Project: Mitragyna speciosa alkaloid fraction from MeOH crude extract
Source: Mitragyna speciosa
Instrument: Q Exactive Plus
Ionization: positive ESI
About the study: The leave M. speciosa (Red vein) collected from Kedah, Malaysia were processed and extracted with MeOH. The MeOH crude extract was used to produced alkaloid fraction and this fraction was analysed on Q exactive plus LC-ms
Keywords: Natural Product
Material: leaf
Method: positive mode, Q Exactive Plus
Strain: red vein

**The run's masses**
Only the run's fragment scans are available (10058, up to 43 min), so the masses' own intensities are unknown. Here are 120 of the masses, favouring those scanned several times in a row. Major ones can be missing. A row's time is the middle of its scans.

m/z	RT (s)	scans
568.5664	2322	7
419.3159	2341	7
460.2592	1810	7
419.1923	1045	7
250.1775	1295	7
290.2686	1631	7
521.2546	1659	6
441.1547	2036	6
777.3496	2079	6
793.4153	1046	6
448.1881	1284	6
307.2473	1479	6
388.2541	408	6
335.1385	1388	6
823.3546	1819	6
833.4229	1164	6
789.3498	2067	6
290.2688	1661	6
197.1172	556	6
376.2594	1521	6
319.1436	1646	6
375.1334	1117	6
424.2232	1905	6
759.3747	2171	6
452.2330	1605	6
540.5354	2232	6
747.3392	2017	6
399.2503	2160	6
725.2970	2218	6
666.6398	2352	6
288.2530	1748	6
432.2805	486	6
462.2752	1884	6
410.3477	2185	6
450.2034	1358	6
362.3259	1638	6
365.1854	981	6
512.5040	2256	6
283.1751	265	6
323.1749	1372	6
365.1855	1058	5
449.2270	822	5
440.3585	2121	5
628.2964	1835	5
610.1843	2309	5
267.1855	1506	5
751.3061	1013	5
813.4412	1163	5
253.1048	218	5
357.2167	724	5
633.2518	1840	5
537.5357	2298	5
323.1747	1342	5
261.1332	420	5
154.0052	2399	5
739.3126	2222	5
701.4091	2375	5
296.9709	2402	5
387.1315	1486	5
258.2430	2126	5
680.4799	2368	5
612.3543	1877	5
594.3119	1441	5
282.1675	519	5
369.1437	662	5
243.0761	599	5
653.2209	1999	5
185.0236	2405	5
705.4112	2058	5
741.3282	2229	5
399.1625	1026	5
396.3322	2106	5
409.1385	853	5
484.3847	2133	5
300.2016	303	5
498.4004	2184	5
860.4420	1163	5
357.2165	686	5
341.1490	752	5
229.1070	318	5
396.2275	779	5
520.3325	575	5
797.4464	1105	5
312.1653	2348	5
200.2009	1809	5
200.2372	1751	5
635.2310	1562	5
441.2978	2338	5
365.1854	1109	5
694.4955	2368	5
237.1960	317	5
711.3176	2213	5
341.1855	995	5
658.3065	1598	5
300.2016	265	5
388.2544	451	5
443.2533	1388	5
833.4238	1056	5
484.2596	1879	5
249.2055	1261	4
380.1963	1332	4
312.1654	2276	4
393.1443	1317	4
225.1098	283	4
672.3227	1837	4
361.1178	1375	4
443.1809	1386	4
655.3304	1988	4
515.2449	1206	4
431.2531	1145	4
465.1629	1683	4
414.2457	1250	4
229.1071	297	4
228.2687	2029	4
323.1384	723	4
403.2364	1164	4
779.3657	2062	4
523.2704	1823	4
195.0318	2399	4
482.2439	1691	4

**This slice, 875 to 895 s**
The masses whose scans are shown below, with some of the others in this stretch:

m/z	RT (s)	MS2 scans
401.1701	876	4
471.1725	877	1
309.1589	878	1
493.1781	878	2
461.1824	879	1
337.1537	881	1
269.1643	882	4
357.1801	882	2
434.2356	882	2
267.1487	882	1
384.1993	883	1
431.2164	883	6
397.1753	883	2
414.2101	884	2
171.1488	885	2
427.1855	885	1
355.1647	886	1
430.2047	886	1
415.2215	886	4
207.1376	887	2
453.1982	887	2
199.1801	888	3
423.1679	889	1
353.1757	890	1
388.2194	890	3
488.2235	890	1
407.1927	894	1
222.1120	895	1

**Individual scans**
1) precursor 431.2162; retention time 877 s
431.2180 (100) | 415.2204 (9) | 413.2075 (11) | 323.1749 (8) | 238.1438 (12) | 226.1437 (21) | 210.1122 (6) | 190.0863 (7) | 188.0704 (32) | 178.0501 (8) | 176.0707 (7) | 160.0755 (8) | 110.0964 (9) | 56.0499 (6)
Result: C23H31N2O6+; most likely C23H30N2O6 as [M+H]+. No structure assigned. (p = 0.93).
Peak formulas, by exact mass:
- 431.2180 precursor
- 413.2075 C23H29N2O5+ loss of H2O
- 323.1749 C20H23N2O2+ loss of C3H8O4
- 238.1438 C13H20NO3+ loss of C10H11NO3
- 226.1437 C12H20NO3+
- 210.1122 C11H16NO3+
- 190.0863 C11H12NO2+
- 188.0704 C11H10NO2+
- 178.0501 C9H8NO3+
- 176.0707 C10H10NO2+
- 160.0755 C10H10NO+
- 110.0964 C7H12N+
- 56.0499 C3H6N+

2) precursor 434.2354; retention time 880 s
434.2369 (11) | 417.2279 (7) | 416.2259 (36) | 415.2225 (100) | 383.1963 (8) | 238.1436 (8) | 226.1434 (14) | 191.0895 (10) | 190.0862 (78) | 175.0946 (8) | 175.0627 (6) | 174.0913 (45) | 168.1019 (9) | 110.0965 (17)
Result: C23H33N2O6+; most likely C23H32N2O6 as [M+H]+. No structure assigned. The selected precursor is its M+1 isotope peak. (p = 0.90)

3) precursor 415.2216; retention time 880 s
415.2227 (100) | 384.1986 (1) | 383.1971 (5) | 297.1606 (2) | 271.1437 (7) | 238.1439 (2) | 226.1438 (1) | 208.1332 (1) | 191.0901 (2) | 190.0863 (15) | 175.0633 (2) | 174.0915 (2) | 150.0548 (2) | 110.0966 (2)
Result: [M+H]+ of C23H30N2O5; a weak lead is CCC1CN2CCC3(C(=O)Nc4cccc(OC)c43)C2CC1C(=COC)C(=O)OC or something close to it. (p = 0.50).
Peak formulas, by exact mass:
- 415.2227 precursor
- 383.1971 C22H27N2O4+ loss of CH4O
- 297.1606 C18H21N2O2+ loss of C5H10O3
- 271.1437 C16H19N2O2+ loss of C7H12O3
- 238.1439 C13H20NO3+ loss of C10H11NO2
- 226.1438 C12H20NO3+ loss of C11H11NO2
- 208.1332 C12H18NO2+
- 190.0863 C11H12NO2+
- 175.0633 C10H9NO2+•
- 174.0915 C11H12NO+
- 150.0548 C8H8NO2+
- 110.0966 C7H12N+

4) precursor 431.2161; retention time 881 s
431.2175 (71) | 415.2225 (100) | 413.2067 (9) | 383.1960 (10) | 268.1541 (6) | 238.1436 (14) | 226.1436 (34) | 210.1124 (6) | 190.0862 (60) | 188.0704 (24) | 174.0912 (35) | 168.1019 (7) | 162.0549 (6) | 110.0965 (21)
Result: C23H31N2O6+; most likely C23H30N2O6 as [M+H]+. No structure assigned. (p = 0.97).
Ranked candidates for C23H30N2O6 [M+H]+:
- 0.11 CCC1CN2CCC3(OO)C(=Nc4cccc(OC)c43)C2CC1C(=COC)C(=O)OC
- 0.89 other
Peak formulas, by exact mass:
- 431.2175 precursor
- 413.2067 C23H29N2O5+ loss of H2O
- 383.1960 C22H27N2O4+ loss of CH4O2
- 268.1541 C14H22NO4+ loss of C9H9NO2
- 238.1436 C13H20NO3+ loss of C10H11NO3
- 226.1436 C12H20NO3+
- 210.1124 C11H16NO3+
- 190.0862 C11H12NO2+
- 188.0704 C11H10NO2+
- 174.0912 C11H12NO+
- 168.1019 C9H14NO2+
- 162.0549 C9H8NO2+
- 110.0965 C7H12N+

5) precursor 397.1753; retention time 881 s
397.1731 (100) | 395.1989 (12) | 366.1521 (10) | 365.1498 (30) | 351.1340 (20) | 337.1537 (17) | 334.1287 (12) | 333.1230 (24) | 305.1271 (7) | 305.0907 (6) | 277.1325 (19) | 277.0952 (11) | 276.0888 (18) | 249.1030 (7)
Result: Neutral losses: CH4O to 365.1498, C2H6O to 351.1340, C2H4O2 to 337.1537. Candidate ion formulas, none certain: C22H25N2O5+, score 0.47. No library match.

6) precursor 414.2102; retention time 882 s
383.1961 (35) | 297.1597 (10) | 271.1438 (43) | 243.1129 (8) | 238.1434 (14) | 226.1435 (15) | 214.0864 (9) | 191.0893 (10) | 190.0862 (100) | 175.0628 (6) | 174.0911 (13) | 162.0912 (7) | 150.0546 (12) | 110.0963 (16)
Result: C23H29N2O5+; most likely C23H28N2O5 as [M+H]+. No structure assigned. The selected precursor is its M+1 isotope peak. (p = 0.78)

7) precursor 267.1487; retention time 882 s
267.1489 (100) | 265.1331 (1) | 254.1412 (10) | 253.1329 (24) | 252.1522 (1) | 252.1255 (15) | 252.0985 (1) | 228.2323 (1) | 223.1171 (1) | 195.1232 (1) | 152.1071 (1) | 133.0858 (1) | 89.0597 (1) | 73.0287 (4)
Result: Tentative composition C17H19N2O+. (p = 0.70).
Peak formulas, by exact mass:
- 267.1489 precursor
- 254.1412 C16H18N2O+•
- 253.1329 C16H17N2O+ loss of CH2
- 252.1255 C16H16N2O+•
- 152.1071 C9H14NO+ loss of C8H5N

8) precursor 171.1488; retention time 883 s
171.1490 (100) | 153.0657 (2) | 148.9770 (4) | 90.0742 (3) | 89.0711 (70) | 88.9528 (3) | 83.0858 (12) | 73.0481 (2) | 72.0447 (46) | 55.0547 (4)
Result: C9H19N2O+; most likely C9H18N2O as [M+H]+. No structure assigned. (p = 0.89).
Ranked candidates for C9H18N2O [M+H]+:
- 0.14 3-Cyclohexyl-1,1-dimethylurea, CN(C)C(=O)NC1CCCCC1
- 0.86 other
Peak formulas, by exact mass:
- 171.1490 precursor
- 89.0711 C3H9N2O+ loss of C6H10
- 83.0858 C6H11+ loss of C3H8N2O
- 72.0447 C3H6NO+ loss of C6H13N
- 55.0547 C4H7+ loss of C5H12N2O

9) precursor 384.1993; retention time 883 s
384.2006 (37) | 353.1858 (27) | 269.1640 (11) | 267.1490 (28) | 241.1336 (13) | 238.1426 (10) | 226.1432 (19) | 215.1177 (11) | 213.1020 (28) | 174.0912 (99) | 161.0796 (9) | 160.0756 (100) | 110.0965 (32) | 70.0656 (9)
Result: C22H27N2O4+; most likely C22H26N2O4 as [M+H]+. No structure assigned. The selected precursor is its M+1 isotope peak. (p = 0.78)

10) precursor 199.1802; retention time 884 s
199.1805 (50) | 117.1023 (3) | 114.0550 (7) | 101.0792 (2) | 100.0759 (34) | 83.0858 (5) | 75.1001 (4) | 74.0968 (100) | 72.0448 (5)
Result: C11H23N2O+; most likely C11H22N2O as [M+H]+. No structure assigned. (p = 0.95). Likely class: Organic carbonic acids and derivatives.
Ranked candidates for C11H22N2O [M+H]+:
- 0.20 3-cyclohexyl-1,1-diethylurea, CCN(CC)C(=O)NC1CCCCC1
- 0.80 other
Peak formulas, by exact mass:
- 199.1805 precursor
- 100.0759 C5H10NO+ loss of C6H13N
- 83.0858 C6H11+ loss of C5H12N2O
- 74.0968 C4H12N+ loss of C7H11NO
- 72.0448 C3H6NO+ loss of C8H17N

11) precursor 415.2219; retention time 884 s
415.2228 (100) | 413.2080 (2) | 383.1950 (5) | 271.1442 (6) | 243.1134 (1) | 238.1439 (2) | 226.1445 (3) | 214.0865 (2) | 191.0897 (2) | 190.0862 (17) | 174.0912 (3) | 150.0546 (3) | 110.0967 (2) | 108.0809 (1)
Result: [M+H]+ of C23H30N2O5; a weak lead is CCC1CN2CCC3(C(=O)Nc4cccc(OC)c43)C2CC1C(=COC)C(=O)OC or something close to it. (p = 0.50).
Peak formulas, by exact mass:
- 415.2228 precursor
- 383.1950 C22H27N2O4+ loss of CH4O
- 271.1442 C16H19N2O2+ loss of C7H12O3
- 243.1134 C14H15N2O2+ loss of C9H16O3
- 238.1439 C13H20NO3+ loss of C10H11NO2
- 226.1445 C12H20NO3+ loss of C11H11NO2
- 214.0865 C13H12NO2+
- 190.0862 C11H12NO2+
- 174.0912 C11H12NO+
- 150.0546 C8H8NO2+
- 110.0967 C7H12N+
- 108.0809 C7H10N+

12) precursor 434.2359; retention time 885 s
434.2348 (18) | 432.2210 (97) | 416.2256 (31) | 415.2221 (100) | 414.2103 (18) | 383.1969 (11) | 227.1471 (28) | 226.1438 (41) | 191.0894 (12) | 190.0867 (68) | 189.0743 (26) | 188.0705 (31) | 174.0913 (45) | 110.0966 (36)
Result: C23H33N2O6+; most likely C23H32N2O6 as [M+H]+. No structure assigned. The selected precursor is its M+1 isotope peak. (p = 0.91)

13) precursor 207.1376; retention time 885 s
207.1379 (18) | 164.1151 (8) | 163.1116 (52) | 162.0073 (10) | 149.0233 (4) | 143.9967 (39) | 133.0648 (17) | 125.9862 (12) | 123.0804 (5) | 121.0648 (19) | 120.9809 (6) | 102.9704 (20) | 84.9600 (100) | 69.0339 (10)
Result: C13H19O2+; most likely C13H18O2 as [M+H]+. No structure assigned. Much of the strong signal is not assigned to this ion.

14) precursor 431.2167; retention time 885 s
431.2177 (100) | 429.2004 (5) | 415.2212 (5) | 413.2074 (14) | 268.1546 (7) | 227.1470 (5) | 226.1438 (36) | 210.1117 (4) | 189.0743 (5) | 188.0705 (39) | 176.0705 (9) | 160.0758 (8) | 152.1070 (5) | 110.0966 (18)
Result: C23H31N2O6+; most likely C23H30N2O6 as [M+H]+. No structure assigned. (p = 0.93).
Peak formulas, by exact mass:
- 431.2177 precursor
- 413.2074 C23H29N2O5+ loss of H2O
- 268.1546 C14H22NO4+ loss of C9H9NO2
- 226.1438 C12H20NO3+
- 210.1117 C11H16NO3+
- 188.0705 C11H10NO2+
- 176.0705 C10H10NO2+
- 160.0758 C10H10NO+
- 152.1070 C9H14NO+
- 110.0966 C7H12N+

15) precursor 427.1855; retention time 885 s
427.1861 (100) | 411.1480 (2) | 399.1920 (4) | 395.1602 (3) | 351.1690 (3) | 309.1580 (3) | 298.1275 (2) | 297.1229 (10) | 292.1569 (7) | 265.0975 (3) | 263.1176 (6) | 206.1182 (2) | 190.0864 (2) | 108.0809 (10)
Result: C23H27N2O6+; most likely C23H26N2O6 as [M+H]+. No structure assigned. (p = 0.85).
Peak formulas, by exact mass:
- 427.1861 precursor
- 399.1920 C22H27N2O5+ loss of CO
- 395.1602 C22H23N2O5+ loss of CH4O
- 351.1690 C21H23N2O3+ loss of C2H4O3
- 309.1580 C16H23NO5+•
- 297.1229 C17H17N2O3+ loss of C6H10O3
- 292.1569 C19H20N2O+•
- 265.0975 C16H13N2O2+ loss of C7H14O4
- 263.1176 C17H15N2O+ loss of C6H12O5
- 206.1182 C12H16NO2+
- 190.0864 C11H12NO2+
- 108.0809 C7H10N+

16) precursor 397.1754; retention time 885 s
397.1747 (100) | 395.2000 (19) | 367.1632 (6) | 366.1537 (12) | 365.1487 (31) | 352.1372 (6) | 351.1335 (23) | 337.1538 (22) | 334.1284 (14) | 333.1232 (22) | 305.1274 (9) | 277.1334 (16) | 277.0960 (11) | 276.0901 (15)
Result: C22H25N2O5+; most likely C22H24N2O5 as [M+H]+. No structure assigned. (p = 0.82).
Peak formulas, by exact mass:
- 397.1747 precursor
- 365.1487 C21H21N2O4+ loss of CH4O
- 351.1335 C20H19N2O4+ loss of C2H6O
- 337.1538 C20H21N2O3+ loss of C2H4O2
- 333.1232 C20H17N2O3+
- 305.1274 C19H17N2O2+ loss of C3H8O3
- 277.1334 C18H17N2O+ loss of C4H8O4
- 277.0960 C17H13N2O2+ loss of C5H12O3
- 276.0901 C17H12N2O2+•

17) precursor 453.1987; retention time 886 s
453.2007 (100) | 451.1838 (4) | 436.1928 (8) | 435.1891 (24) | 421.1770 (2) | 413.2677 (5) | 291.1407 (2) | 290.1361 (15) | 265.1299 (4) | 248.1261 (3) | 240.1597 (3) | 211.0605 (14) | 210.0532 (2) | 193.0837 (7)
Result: C23H30N2NaO6+; most likely C23H30N2O6 as [M+Na]+. No structure assigned. Another ion of the same compound would help confirm this. (p = 0.89).
Peak formulas, by exact mass:
- 453.2007 precursor
- 435.1891 C23H28N2NaO5+ loss of H2O
- 290.1361 C14H21NNaO4+ loss of C9H9NO2
- 265.1299 C15H18N2NaO+ loss of C8H12O5
- 248.1261 C12H19NNaO3+
- 240.1597 C13H22NO3+
- 211.0605 C10H11O5+
- 210.0532 C11H9NNaO2+
- 193.0837 C9H14NaO3+

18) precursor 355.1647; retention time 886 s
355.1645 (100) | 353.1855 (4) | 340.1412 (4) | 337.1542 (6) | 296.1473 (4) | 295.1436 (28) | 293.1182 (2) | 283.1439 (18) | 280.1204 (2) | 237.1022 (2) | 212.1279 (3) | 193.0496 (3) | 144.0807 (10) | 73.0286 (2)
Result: C20H23N2O4+; most likely C20H22N2O4 as [M+H]+. No structure assigned. (p = 0.83).
Ranked candidates for C20H22N2O4 [M+H]+:
- 0.08 Diazaquinomycin A, CCCc1c2c([nH]c(=O)c1C)C(=O)c1[nH]c(=O)c(C)c(CCC)c1C2=O
- 0.03 CC1(C)C(=O)N(CCC(=O)O)c2cc3c4c([nH]c3cc21)C(=O)CCCC4
- 0.89 other
Peak formulas, by exact mass:
- 355.1645 precursor
- 340.1412 C19H20N2O4+•
- 337.1542 C20H21N2O3+ loss of H2O
- 295.1436 C18H19N2O2+ loss of C2H4O2
- 293.1182 C19H17O3+ loss of CH6N2O
- 283.1439 C17H19N2O2+ loss of C3H4O2
- 237.1022 C15H13N2O+ loss of C5H10O3
- 212.1279 C11H18NO3+ loss of C9H5NO
- 193.0496 C10H9O4+ loss of C10H14N2
- 144.0807 C10H10N+
- 73.0286 C3H5O2+

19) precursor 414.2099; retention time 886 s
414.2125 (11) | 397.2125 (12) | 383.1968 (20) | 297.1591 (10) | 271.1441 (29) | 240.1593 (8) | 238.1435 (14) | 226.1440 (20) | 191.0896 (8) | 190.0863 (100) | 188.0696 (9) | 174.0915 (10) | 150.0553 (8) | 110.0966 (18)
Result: C23H29N2O5+; most likely C23H28N2O5 as [M+H]+. No structure assigned. The selected precursor is its M+1 isotope peak. (p = 0.82)

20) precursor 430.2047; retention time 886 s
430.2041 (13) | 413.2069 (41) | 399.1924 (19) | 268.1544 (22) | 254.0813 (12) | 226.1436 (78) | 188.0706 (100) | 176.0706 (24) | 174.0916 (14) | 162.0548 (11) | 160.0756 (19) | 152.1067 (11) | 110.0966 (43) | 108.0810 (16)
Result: Candidate ion formulas, none certain: C24H32NO4S+, score 0.58; C20H32NO9+, score 0.19. The first would be C24H31NO4S as [M+H]+. If C24H32NO4S+: assigned product ions: 268.1544 C14H22NO4+, 254.0813 C15H12NO3+, 226.1436 C12H20NO3+, 188.0706 C11H10NO2+, 176.0706 C10H10NO2+, 174.0916 C11H12NO+, 162.0548 C9H8NO2+, 160.0756 C10H10NO+, 152.1067 C9H14NO+, 110.0966 C7H12N+, 108.0810 C7H10N+. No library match.

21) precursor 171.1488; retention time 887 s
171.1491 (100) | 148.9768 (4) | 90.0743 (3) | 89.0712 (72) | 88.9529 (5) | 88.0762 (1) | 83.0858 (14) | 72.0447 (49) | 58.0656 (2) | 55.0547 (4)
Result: C9H19N2O+; most likely C9H18N2O as [M+H]+. No structure assigned. (p = 0.89).
Ranked candidates for C9H18N2O [M+H]+:
- 0.14 3-Cyclohexyl-1,1-dimethylurea, CN(C)C(=O)NC1CCCCC1
- 0.86 other
Peak formulas, by exact mass:
- 171.1491 precursor
- 89.0712 C3H9N2O+ loss of C6H10
- 83.0858 C6H11+ loss of C3H8N2O
- 72.0447 C3H6NO+ loss of C6H13N
- 55.0547 C4H7+ loss of C5H12N2O

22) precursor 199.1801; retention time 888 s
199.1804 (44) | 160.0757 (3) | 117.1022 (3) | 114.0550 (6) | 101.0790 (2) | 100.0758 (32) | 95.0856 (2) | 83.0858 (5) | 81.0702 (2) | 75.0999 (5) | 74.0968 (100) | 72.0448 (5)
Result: C11H23N2O+; most likely C11H22N2O as [M+H]+. No structure assigned. (p = 0.95).
Ranked candidates for C11H22N2O [M+H]+:
- 0.20 3-cyclohexyl-1,1-diethylurea, CCN(CC)C(=O)NC1CCCCC1
- 0.80 other
Peak formulas, by exact mass:
- 199.1804 precursor
- 100.0758 C5H10NO+ loss of C6H13N
- 83.0858 C6H11+ loss of C5H12N2O
- 74.0968 C4H12N+ loss of C7H11NO
- 72.0448 C3H6NO+ loss of C8H17N

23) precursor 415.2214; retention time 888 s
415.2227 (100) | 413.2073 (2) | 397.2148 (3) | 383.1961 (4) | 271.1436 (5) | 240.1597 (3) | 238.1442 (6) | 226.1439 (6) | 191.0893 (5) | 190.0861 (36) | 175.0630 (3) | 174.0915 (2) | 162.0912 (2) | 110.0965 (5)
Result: Level 3: C23H30N2O5 | [M+H]+ | 7-Hydroxymitragynine or isomer | CCC1CN2CCC3(O)C(=Nc4cccc(OC)c43)C2CC1C(=COC)C(=O)OC.
Peak formulas, by exact mass:
- 415.2227 precursor
- 397.2148 C23H29N2O4+ loss of H2O
- 271.1436 C16H19N2O2+ loss of C7H12O3
- 240.1597 C13H22NO3+ loss of C10H9NO2
- 238.1442 C13H20NO3+ loss of C10H11NO2
- 226.1439 C12H20NO3+ loss of C11H11NO2
- 190.0861 C11H12NO2+
- 174.0915 C11H12NO+
- 162.0912 C10H12NO+
- 110.0965 C7H12N+

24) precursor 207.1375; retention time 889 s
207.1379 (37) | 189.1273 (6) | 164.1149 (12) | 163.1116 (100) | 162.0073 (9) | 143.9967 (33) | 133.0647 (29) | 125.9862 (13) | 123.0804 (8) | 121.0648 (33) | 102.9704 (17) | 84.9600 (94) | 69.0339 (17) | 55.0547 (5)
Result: Ion formula C13H19O2+; adduct and structure open. (p = 0.96).
Ranked candidates for C13H18O2 [M+H]+:
- 0.10 2,4,6-Trimethyl-4-phenyl-1,3-dioxane, CC1CC(C)(c2ccccc2)OC(C)O1
- 0.90 other
Peak formulas, by exact mass:
- 207.1379 precursor
- 189.1273 C13H17O+ loss of H2O
- 163.1116 C11H15O+ loss of C2H4O
- 133.0647 C9H9O+ loss of C4H10O
- 123.0804 C8H11O+ loss of C5H8O
- 121.0648 C8H9O+ loss of C5H10O
- 69.0339 C4H5O+ loss of C9H14O
- 55.0547 C4H7+ loss of C9H12O2

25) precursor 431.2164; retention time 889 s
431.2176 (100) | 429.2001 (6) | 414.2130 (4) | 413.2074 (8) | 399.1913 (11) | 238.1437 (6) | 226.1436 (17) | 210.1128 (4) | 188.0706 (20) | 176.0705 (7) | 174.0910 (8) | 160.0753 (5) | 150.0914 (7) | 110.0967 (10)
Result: C23H31N2O6+; most likely C23H30N2O6 as [M+H]+. No structure assigned. (p = 0.94).
Peak formulas, by exact mass:
- 431.2176 precursor
- 413.2074 C23H29N2O5+ loss of H2O
- 399.1913 C22H27N2O5+ loss of CH4O
- 238.1437 C13H20NO3+ loss of C10H11NO3
- 226.1436 C12H20NO3+
- 210.1128 C11H16NO3+
- 188.0706 C11H10NO2+
- 176.0705 C10H10NO2+
- 174.0910 C11H12NO+
- 160.0753 C10H10NO+
- 150.0914 C9H12NO+
- 110.0967 C7H12N+

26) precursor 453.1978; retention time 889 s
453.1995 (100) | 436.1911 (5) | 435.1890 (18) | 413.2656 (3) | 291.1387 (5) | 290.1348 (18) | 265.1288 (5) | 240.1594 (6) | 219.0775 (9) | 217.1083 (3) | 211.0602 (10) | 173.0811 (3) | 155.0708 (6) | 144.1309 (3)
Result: C23H30N2NaO6+; most likely C23H30N2O6 as [M+Na]+. No structure assigned. Another ion of the same compound would help confirm this. (p = 0.86).
Peak formulas, by exact mass:
- 453.1995 precursor
- 435.1890 C23H28N2NaO5+ loss of H2O
- 290.1348 C14H21NNaO4+ loss of C9H9NO2
- 240.1594 C13H22NO3+
- 217.1083 C10H17O5+
- 211.0602 C10H11O5+
- 173.0811 C8H13O4+
- 155.0708 C8H11O3+

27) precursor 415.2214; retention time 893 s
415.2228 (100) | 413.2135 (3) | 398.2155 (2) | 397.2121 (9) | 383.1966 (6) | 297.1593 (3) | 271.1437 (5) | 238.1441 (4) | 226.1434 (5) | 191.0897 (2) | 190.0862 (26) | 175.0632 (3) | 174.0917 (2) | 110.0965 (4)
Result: Level 3: C23H30N2O5 | [M+H]+ | 7-Hydroxymitragynine or isomer | CCC1CN2CCC3(O)C(=Nc4cccc(OC)c43)C2CC1C(=COC)C(=O)OC.
Peak formulas, by exact mass:
- 415.2228 precursor
- 397.2121 C23H29N2O4+ loss of H2O
- 271.1437 C16H19N2O2+ loss of C7H12O3
- 238.1441 C13H20NO3+ loss of C10H11NO2
- 226.1434 C12H20NO3+ loss of C11H11NO2
- 190.0862 C11H12NO2+
- 175.0632 C10H9NO2+•
- 174.0917 C11H12NO+
- 110.0965 C7H12N+

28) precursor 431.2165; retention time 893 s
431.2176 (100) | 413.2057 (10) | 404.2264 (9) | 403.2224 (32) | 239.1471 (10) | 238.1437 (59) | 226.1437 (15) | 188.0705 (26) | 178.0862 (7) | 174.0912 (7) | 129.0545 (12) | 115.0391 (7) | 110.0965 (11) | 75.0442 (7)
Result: C23H31N2O6+; most likely C23H30N2O6 as [M+H]+. No structure assigned. (p = 0.96).
Peak formulas, by exact mass:
- 431.2176 precursor
- 413.2057 C23H29N2O5+ loss of H2O
- 403.2224 C22H31N2O5+ loss of CO
- 238.1437 C13H20NO3+ loss of C10H11NO3
- 226.1437 C12H20NO3+
- 188.0705 C11H10NO2+
- 178.0862 C10H12NO2+
- 174.0912 C11H12NO+
- 129.0545 C6H9O3+
- 115.0391 C5H7O3+
- 110.0965 C7H12N+
- 75.0442 C3H7O2+

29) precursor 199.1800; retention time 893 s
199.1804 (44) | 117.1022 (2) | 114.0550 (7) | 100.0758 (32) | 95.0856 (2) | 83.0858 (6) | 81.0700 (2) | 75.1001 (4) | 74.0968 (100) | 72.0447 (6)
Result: C11H23N2O+; most likely C11H22N2O as [M+H]+. No structure assigned. (p = 0.95).
Ranked candidates for C11H22N2O [M+H]+:
- 0.20 3-cyclohexyl-1,1-diethylurea, CCN(CC)C(=O)NC1CCCCC1
- 0.80 other
Peak formulas, by exact mass:
- 199.1804 precursor
- 100.0758 C5H10NO+ loss of C6H13N
- 83.0858 C6H11+ loss of C5H12N2O
- 74.0968 C4H12N+ loss of C7H11NO
- 72.0447 C3H6NO+ loss of C8H17N

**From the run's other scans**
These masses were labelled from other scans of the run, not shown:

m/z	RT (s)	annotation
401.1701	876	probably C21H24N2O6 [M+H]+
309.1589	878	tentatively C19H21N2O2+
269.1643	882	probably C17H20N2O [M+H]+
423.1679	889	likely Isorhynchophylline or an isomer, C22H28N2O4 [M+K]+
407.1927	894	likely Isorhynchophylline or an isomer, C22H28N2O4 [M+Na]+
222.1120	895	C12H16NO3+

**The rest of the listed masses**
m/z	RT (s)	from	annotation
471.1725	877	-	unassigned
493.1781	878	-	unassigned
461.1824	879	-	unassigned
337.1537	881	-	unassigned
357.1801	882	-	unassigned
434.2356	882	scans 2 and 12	perhaps an isotope peak of C23H33N2O6+
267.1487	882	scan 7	tentatively C17H19N2O+
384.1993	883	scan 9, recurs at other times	perhaps an isotope peak of C22H27N2O4+ (perhaps background, or a peak's tail)
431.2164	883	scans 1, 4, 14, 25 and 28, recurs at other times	probably C23H30N2O6 [M+H]+ (perhaps background, or a peak's tail)
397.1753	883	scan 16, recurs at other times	probably C22H24N2O5 [M+H]+ (perhaps background, or a peak's tail)
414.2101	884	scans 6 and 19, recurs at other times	perhaps an isotope peak of C23H29N2O5+ (perhaps background, or a peak's tail)
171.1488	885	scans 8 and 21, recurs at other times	probably C9H18N2O [M+H]+ (perhaps background, or a peak's tail)
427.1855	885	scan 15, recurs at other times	probably C23H26N2O6 [M+H]+ (perhaps background, or a peak's tail)
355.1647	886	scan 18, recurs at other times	probably C20H22N2O4 [M+H]+ (perhaps background, or a peak's tail)
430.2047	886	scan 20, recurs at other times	unassigned (perhaps background, or a peak's tail)
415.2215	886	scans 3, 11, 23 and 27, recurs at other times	tentatively CCC1CN2CCC3(C(=O)Nc4cccc(OC)c43)C2CC1C(=COC)C(=O)OC or an isomer, C23H30N2O5 [M+H]+ (perhaps background, or a peak's tail)
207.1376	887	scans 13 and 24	probably C13H18O2 [M+H]+ (the spectrum may be mixed)
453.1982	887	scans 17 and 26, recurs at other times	probably C23H30N2O6 [M+Na]+ (perhaps background, or a peak's tail)
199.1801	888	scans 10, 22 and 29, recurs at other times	probably C11H22N2O [M+H]+ (perhaps background, or a peak's tail)
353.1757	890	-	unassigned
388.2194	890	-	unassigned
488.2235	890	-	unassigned